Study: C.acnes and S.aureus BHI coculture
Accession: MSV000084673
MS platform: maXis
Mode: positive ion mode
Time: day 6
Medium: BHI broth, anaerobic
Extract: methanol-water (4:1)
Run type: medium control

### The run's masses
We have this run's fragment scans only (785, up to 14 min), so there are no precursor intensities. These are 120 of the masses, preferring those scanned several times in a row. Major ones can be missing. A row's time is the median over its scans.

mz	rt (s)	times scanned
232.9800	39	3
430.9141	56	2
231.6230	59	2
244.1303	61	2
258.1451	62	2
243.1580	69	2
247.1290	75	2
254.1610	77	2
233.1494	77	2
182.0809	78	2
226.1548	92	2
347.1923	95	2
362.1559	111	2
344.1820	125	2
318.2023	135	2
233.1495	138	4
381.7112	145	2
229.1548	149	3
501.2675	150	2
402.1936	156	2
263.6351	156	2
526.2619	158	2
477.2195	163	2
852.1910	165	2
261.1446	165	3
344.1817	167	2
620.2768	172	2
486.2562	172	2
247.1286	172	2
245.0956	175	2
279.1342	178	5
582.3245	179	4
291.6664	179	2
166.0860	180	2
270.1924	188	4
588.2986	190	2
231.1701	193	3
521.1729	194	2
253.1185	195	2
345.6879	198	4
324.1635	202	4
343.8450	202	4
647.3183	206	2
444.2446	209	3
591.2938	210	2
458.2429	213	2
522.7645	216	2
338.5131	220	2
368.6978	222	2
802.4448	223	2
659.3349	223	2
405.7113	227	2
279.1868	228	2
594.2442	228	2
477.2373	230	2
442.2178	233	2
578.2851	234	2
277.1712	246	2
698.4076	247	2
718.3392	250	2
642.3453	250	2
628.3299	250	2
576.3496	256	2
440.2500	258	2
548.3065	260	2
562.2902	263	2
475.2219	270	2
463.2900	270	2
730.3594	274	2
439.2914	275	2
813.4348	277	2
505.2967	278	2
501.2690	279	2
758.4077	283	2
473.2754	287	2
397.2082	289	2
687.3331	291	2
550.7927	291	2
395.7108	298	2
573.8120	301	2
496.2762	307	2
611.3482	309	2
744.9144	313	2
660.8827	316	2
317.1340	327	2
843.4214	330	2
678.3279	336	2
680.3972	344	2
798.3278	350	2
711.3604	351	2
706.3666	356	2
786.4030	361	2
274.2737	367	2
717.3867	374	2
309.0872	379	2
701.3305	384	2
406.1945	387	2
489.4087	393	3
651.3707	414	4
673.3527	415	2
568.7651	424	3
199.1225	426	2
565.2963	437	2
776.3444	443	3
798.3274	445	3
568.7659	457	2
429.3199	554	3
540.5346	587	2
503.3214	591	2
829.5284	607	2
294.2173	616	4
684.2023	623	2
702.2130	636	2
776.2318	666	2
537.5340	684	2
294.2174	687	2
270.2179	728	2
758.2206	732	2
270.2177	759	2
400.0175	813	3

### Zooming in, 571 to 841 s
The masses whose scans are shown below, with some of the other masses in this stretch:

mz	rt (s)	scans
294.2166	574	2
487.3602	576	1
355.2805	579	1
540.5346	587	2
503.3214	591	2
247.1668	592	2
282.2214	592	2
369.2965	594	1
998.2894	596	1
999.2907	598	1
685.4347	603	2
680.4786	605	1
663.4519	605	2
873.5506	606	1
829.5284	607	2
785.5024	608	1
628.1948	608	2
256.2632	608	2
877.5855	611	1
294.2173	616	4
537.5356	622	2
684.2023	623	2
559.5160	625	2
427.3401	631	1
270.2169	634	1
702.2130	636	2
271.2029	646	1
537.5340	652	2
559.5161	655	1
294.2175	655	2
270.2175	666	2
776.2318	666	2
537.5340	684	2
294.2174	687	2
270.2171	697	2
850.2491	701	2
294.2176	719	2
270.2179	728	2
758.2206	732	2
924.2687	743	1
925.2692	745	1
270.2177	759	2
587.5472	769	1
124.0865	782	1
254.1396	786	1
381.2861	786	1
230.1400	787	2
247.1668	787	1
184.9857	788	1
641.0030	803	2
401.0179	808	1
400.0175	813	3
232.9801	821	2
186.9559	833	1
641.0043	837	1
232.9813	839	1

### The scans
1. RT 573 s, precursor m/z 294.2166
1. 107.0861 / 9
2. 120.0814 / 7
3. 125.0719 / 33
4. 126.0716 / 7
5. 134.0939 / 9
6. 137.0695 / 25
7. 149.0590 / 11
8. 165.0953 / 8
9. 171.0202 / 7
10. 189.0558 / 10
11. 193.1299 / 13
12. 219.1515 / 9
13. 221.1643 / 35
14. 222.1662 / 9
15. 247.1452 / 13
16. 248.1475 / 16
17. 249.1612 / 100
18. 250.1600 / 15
Tentative composition C16H28N3O2+. This scan alone may not settle the call.

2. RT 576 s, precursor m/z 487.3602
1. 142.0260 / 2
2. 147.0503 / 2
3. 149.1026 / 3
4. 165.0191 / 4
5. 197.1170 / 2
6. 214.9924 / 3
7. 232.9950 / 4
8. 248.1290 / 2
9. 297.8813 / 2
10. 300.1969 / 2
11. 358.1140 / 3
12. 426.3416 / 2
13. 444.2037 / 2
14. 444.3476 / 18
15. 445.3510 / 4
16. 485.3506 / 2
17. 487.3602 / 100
Tentative composition C25H52NaO7+. This ion alone may not settle the call.

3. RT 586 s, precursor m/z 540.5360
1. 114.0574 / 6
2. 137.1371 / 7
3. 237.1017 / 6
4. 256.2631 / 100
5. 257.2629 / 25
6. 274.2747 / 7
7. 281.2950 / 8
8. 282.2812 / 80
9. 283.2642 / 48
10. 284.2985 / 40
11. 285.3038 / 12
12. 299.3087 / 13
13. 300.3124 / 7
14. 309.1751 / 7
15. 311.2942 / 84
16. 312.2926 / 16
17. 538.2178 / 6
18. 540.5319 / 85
Tentative composition C34H70NO3+. This scan alone may not settle the call.

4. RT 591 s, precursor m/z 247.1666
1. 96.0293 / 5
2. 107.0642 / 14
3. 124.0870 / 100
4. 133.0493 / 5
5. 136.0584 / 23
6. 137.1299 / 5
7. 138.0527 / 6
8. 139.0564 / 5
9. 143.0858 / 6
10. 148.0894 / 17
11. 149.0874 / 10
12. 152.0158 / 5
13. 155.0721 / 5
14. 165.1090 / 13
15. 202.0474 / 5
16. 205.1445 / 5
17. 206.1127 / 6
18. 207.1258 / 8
Ion formula C12H19N6+; adduct and structure open. This scan alone may not settle the call.
Fragment ions:
  205.1445 C11H17N4+ loss of CH2N2
  133.0493 C6H5N4+
  124.0870 C6H10N3+

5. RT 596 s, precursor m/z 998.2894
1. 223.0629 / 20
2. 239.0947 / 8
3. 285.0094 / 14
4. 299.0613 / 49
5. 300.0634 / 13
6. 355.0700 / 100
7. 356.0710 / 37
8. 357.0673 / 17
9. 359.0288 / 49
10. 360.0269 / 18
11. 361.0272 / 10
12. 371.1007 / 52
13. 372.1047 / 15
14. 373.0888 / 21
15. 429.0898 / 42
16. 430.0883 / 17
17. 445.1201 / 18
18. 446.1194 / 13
Likely siloxane background ion.

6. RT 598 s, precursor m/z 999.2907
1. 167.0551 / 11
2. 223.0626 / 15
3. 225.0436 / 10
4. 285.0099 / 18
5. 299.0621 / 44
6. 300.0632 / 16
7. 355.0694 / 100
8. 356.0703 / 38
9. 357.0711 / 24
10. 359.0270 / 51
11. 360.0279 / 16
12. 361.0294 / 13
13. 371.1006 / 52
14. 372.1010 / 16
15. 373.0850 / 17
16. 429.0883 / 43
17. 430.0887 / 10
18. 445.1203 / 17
Likely siloxane background ion.

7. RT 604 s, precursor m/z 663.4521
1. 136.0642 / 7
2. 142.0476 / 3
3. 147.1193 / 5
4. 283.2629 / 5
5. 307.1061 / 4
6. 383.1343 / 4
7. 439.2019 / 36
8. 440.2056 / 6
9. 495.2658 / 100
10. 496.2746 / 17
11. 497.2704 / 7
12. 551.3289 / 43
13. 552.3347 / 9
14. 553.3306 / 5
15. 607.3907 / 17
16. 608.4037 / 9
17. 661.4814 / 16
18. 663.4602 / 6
Likely Tris(2,4-di-tert-butylphenyl)phosphate, CC(C)(C)c1ccc(OP(=O)(Oc2ccc(C(C)(C)C)cc2C(C)(C)C)Oc2ccc(C(C)(C)C)cc2C(C)(C)C)c(C(C)(C)C)c1 (C42H63O4P, [M+H]+).
Candidates for C42H63O4P [M+H]+, with the chance of each:
  0.80 Tris(2,4-di-tert-butylphenyl)phosphate, CC(C)(C)c1ccc(OP(=O)(Oc2ccc(C(C)(C)C)cc2C(C)(C)C)Oc2ccc(C(C)(C)C)cc2C(C)(C)C)c(C(C)(C)C)c1
  0.20 other
Fragment ions:
  607.3907 C38H56O4P+ loss of C4H8
  495.2658 C30H40O4P+
  439.2019 C26H32O4P+

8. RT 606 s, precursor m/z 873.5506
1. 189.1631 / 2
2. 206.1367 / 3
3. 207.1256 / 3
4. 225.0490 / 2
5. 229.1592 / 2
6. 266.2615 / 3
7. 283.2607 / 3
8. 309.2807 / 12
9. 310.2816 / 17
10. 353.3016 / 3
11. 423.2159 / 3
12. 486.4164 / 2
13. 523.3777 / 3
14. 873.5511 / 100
Tentative composition C44H82NaO15+. This ion alone may not settle the call.

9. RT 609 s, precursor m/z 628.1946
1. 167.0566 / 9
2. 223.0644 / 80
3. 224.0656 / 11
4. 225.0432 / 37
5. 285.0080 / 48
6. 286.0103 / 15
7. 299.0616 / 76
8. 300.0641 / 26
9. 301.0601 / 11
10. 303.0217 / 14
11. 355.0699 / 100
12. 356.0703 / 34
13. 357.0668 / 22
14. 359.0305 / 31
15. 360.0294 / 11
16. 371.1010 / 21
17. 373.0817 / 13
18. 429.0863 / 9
Likely siloxane background ion.

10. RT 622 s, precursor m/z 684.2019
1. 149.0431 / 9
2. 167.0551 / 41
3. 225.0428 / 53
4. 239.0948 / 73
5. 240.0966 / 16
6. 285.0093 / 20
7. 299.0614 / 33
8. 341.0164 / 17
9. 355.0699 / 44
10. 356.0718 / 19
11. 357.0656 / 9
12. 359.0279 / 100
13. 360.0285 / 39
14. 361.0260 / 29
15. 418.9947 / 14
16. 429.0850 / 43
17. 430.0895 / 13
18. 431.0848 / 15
Likely siloxane background ion.

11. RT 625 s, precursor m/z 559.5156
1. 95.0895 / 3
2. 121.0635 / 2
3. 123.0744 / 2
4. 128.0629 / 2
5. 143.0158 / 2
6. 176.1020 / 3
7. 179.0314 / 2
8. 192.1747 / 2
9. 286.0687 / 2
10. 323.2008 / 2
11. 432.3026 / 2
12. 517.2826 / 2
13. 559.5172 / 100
Ion formula C34H68N2NaO2+; adduct and structure open. This ion alone may not settle the call.

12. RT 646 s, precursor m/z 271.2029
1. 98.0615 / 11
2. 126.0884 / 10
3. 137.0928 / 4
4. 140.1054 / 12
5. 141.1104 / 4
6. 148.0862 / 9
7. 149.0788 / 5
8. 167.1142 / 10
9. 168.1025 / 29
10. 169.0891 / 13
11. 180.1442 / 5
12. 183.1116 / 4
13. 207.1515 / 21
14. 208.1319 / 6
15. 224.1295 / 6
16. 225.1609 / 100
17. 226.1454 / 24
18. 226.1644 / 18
Neutral losses: C2H7N to 226.1454, C2H6O to 225.1609. No confident formula. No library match.

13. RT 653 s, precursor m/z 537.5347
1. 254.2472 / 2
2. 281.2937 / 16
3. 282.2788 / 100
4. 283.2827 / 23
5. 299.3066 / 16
[M+H]+ of C34H68N2O2; a weak lead is N-[2-(hexadecanoylamino)ethyl]hexadecanamide, CCCCCCCCCCCCCCCC(=O)NCCNC(=O)CCCCCCCCCCCCCCC or something close to it. This scan alone may not settle the call.
Fragment ions:
  282.2788 C18H36NO+
  281.2937 C18H37N2+

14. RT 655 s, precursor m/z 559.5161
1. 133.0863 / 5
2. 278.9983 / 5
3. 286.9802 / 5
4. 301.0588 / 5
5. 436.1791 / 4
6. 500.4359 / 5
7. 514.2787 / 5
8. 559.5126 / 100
Appears at about the same time as scan 13, and the two masses fit one molecule, C34H68N2O2, as [M+H]+ there and [M+Na]+ here. The ion is then C34H68N2NaO2+.

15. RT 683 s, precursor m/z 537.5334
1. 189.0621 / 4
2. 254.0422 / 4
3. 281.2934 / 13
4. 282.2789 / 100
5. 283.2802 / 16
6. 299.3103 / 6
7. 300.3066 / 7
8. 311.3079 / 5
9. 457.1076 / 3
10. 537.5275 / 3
[M+H]+ of C34H68N2O2; a weak lead is N-[2-(hexadecanoylamino)ethyl]hexadecanamide, CCCCCCCCCCCCCCCC(=O)NCCNC(=O)CCCCCCCCCCCCCCC or something close to it. This scan alone may not settle the call.
Fragment ions:
  537.5275 C34H69N2O2+ precursor
  282.2789 C18H36NO+
  281.2934 C18H37N2+

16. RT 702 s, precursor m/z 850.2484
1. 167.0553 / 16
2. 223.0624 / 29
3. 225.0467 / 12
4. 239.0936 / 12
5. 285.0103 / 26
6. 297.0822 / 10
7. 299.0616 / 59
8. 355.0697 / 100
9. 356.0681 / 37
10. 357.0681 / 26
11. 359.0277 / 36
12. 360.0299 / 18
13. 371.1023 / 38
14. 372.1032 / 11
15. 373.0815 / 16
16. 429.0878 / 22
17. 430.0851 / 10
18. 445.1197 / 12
Likely siloxane background ion.

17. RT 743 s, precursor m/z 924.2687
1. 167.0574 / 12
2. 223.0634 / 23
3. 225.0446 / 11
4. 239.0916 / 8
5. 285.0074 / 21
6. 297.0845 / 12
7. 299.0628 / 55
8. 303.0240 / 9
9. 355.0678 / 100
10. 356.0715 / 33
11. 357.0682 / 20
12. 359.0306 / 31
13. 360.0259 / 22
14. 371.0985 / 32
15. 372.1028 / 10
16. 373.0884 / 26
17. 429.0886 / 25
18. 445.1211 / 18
Likely siloxane background ion.

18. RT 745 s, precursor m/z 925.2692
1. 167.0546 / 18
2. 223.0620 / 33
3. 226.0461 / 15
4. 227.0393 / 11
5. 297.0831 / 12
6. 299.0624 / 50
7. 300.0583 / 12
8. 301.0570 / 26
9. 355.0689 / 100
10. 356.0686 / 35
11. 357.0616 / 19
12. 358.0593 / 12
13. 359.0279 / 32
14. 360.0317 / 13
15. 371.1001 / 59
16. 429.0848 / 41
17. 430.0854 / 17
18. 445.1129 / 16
Likely siloxane background ion.

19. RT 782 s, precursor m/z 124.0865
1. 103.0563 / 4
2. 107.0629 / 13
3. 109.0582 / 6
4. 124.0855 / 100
Tentative composition C6H10N3+. May be an in-source fragment.

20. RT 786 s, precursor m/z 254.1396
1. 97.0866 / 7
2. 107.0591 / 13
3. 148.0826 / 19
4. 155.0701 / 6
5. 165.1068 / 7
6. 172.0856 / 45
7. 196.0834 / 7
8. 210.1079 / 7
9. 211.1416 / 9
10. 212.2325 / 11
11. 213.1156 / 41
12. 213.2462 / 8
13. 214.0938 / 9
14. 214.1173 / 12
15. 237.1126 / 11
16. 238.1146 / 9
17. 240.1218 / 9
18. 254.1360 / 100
Neutral losses: NH3 to 237.1126. Low-mass fragments fit 172.0856 C10H10N3+, 155.0701 C8H11O3+. No confident formula. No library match.

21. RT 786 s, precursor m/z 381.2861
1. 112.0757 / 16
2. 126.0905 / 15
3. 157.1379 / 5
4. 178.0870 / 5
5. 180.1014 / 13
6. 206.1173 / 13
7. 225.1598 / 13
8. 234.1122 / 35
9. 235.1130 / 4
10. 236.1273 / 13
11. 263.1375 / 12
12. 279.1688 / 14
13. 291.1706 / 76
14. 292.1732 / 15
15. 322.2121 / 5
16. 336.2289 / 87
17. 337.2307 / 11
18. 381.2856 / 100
Likely formula C20H36N4O3 ([M+H]+, ion C20H37N4O3+).

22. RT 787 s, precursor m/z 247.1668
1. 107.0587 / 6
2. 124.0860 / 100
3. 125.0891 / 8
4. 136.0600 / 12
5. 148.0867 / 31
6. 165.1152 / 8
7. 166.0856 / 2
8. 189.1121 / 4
Tentative composition C12H19N6+. This ion alone may not settle the call.
Fragment ions:
  189.1121 C10H13N4+ loss of C2H6N2
  148.0867 C8H10N3+ loss of C4H9N3
  124.0860 C6H10N3+

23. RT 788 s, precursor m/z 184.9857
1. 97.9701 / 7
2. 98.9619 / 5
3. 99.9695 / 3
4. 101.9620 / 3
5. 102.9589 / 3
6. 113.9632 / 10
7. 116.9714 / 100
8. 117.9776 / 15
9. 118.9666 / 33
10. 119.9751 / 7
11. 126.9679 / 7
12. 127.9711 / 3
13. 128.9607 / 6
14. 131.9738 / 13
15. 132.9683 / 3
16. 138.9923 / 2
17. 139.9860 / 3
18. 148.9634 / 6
Likely inorganic or metal-containing ion.

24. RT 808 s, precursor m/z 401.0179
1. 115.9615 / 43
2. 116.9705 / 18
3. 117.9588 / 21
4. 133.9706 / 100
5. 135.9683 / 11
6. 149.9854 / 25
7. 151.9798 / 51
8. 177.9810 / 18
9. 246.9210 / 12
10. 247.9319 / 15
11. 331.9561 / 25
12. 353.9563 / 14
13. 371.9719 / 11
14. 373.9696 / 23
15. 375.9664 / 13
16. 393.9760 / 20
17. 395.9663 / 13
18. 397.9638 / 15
Likely inorganic or metal-containing ion.

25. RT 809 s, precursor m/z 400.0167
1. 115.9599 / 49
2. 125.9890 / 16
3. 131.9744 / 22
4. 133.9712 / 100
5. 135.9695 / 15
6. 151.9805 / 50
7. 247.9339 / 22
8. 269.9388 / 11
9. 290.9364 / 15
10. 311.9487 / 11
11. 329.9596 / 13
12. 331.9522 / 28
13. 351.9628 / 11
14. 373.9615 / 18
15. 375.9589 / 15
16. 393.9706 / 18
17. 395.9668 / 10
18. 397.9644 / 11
Likely inorganic or metal-containing ion.

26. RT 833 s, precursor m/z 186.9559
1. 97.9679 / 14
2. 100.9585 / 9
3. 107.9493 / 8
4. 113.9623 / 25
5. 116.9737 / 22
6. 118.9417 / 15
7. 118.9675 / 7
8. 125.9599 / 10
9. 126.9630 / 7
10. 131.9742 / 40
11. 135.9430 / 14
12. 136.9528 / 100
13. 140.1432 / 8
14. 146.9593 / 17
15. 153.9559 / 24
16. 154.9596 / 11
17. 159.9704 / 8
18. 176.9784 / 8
Likely inorganic or metal-containing ion.

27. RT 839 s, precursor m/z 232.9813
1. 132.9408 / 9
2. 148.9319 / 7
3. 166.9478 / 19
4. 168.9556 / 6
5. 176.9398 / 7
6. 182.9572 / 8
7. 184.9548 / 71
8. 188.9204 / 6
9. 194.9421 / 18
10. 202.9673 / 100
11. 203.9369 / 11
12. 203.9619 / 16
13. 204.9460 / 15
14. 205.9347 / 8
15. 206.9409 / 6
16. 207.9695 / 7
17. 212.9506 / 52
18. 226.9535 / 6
Likely inorganic or metal-containing ion.

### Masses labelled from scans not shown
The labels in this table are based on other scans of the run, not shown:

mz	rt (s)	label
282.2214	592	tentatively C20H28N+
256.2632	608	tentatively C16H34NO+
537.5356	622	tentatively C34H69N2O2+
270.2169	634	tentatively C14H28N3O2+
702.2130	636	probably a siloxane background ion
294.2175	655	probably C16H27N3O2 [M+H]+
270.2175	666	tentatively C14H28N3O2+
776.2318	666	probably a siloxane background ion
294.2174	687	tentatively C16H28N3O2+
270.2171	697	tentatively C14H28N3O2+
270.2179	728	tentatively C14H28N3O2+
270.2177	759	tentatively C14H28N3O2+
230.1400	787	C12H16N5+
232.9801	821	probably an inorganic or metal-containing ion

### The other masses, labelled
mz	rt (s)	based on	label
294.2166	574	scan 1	tentatively C16H28N3O2+
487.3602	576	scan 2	tentatively C25H52NaO7+
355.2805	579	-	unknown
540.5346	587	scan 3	tentatively C34H70NO3+
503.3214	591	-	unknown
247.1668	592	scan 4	probably C12H19N6+
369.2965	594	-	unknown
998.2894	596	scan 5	probably a siloxane background ion
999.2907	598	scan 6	probably a siloxane background ion
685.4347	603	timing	probably [M+Na]+ of the molecule that gives 663.4519 (likely Tris(2,4-di-tert-butylphenyl)phosphate), usually a lab contaminant
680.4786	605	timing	probably [M+NH4]+ of the molecule that gives 663.4519 (likely Tris(2,4-di-tert-butylphenyl)phosphate), usually a lab contaminant
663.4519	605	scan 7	likely Tris(2,4-di-tert-butylphenyl)phosphate, C42H63O4P [M+H]+, usually a lab contaminant
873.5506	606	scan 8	tentatively C44H82NaO15+
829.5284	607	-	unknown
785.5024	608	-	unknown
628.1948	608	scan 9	probably a siloxane background ion
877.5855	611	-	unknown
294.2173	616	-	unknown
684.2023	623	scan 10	probably a siloxane background ion
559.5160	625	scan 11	probably C34H68N2NaO2+
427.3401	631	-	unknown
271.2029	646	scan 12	unknown
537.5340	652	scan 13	tentatively N-[2-(hexadecanoylamino)ethyl]hexadecanamide or an isomer, C34H68N2O2 [M+H]+, usually a lab contaminant
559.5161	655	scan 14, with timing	probably [M+Na]+ of the molecule that gives 537.5340 (tentatively N-[2-(hexadecanoylamino)ethyl]hexadecanamide or an isomer), usually a lab contaminant
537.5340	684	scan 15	tentatively N-[2-(hexadecanoylamino)ethyl]hexadecanamide or an isomer, C34H68N2O2 [M+H]+, usually a lab contaminant
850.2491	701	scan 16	probably a siloxane background ion
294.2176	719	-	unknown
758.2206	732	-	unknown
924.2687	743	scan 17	probably a siloxane background ion
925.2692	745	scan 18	probably a siloxane background ion
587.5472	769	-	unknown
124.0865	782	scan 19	tentatively C6H10N3+
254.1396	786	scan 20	unknown
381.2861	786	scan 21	probably C20H36N4O3 [M+H]+
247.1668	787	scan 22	tentatively C12H19N6+
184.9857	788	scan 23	probably an inorganic or metal-containing ion
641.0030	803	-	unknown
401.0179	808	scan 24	probably an inorganic or metal-containing ion
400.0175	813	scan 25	probably an inorganic or metal-containing ion
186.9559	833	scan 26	probably an inorganic or metal-containing ion
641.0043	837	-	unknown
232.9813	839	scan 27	probably an inorganic or metal-containing ion

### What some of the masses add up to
- At 605 s, 3 masses probably come from one molecule, likely Tris(2,4-di-tert-butylphenyl)phosphate (C42H63O4P), usually a lab contaminant: 663.4519 [M+H]+, 685.4347 [M+Na]+ and 680.4786 [M+NH4]+.
- At 652 s, 2 masses probably come from one molecule, tentatively N-[2-(hexadecanoylamino)ethyl]hexadecanamide or an isomer (C34H68N2O2), usually a lab contaminant: 537.5340 [M+H]+ and 559.5161 [M+Na]+.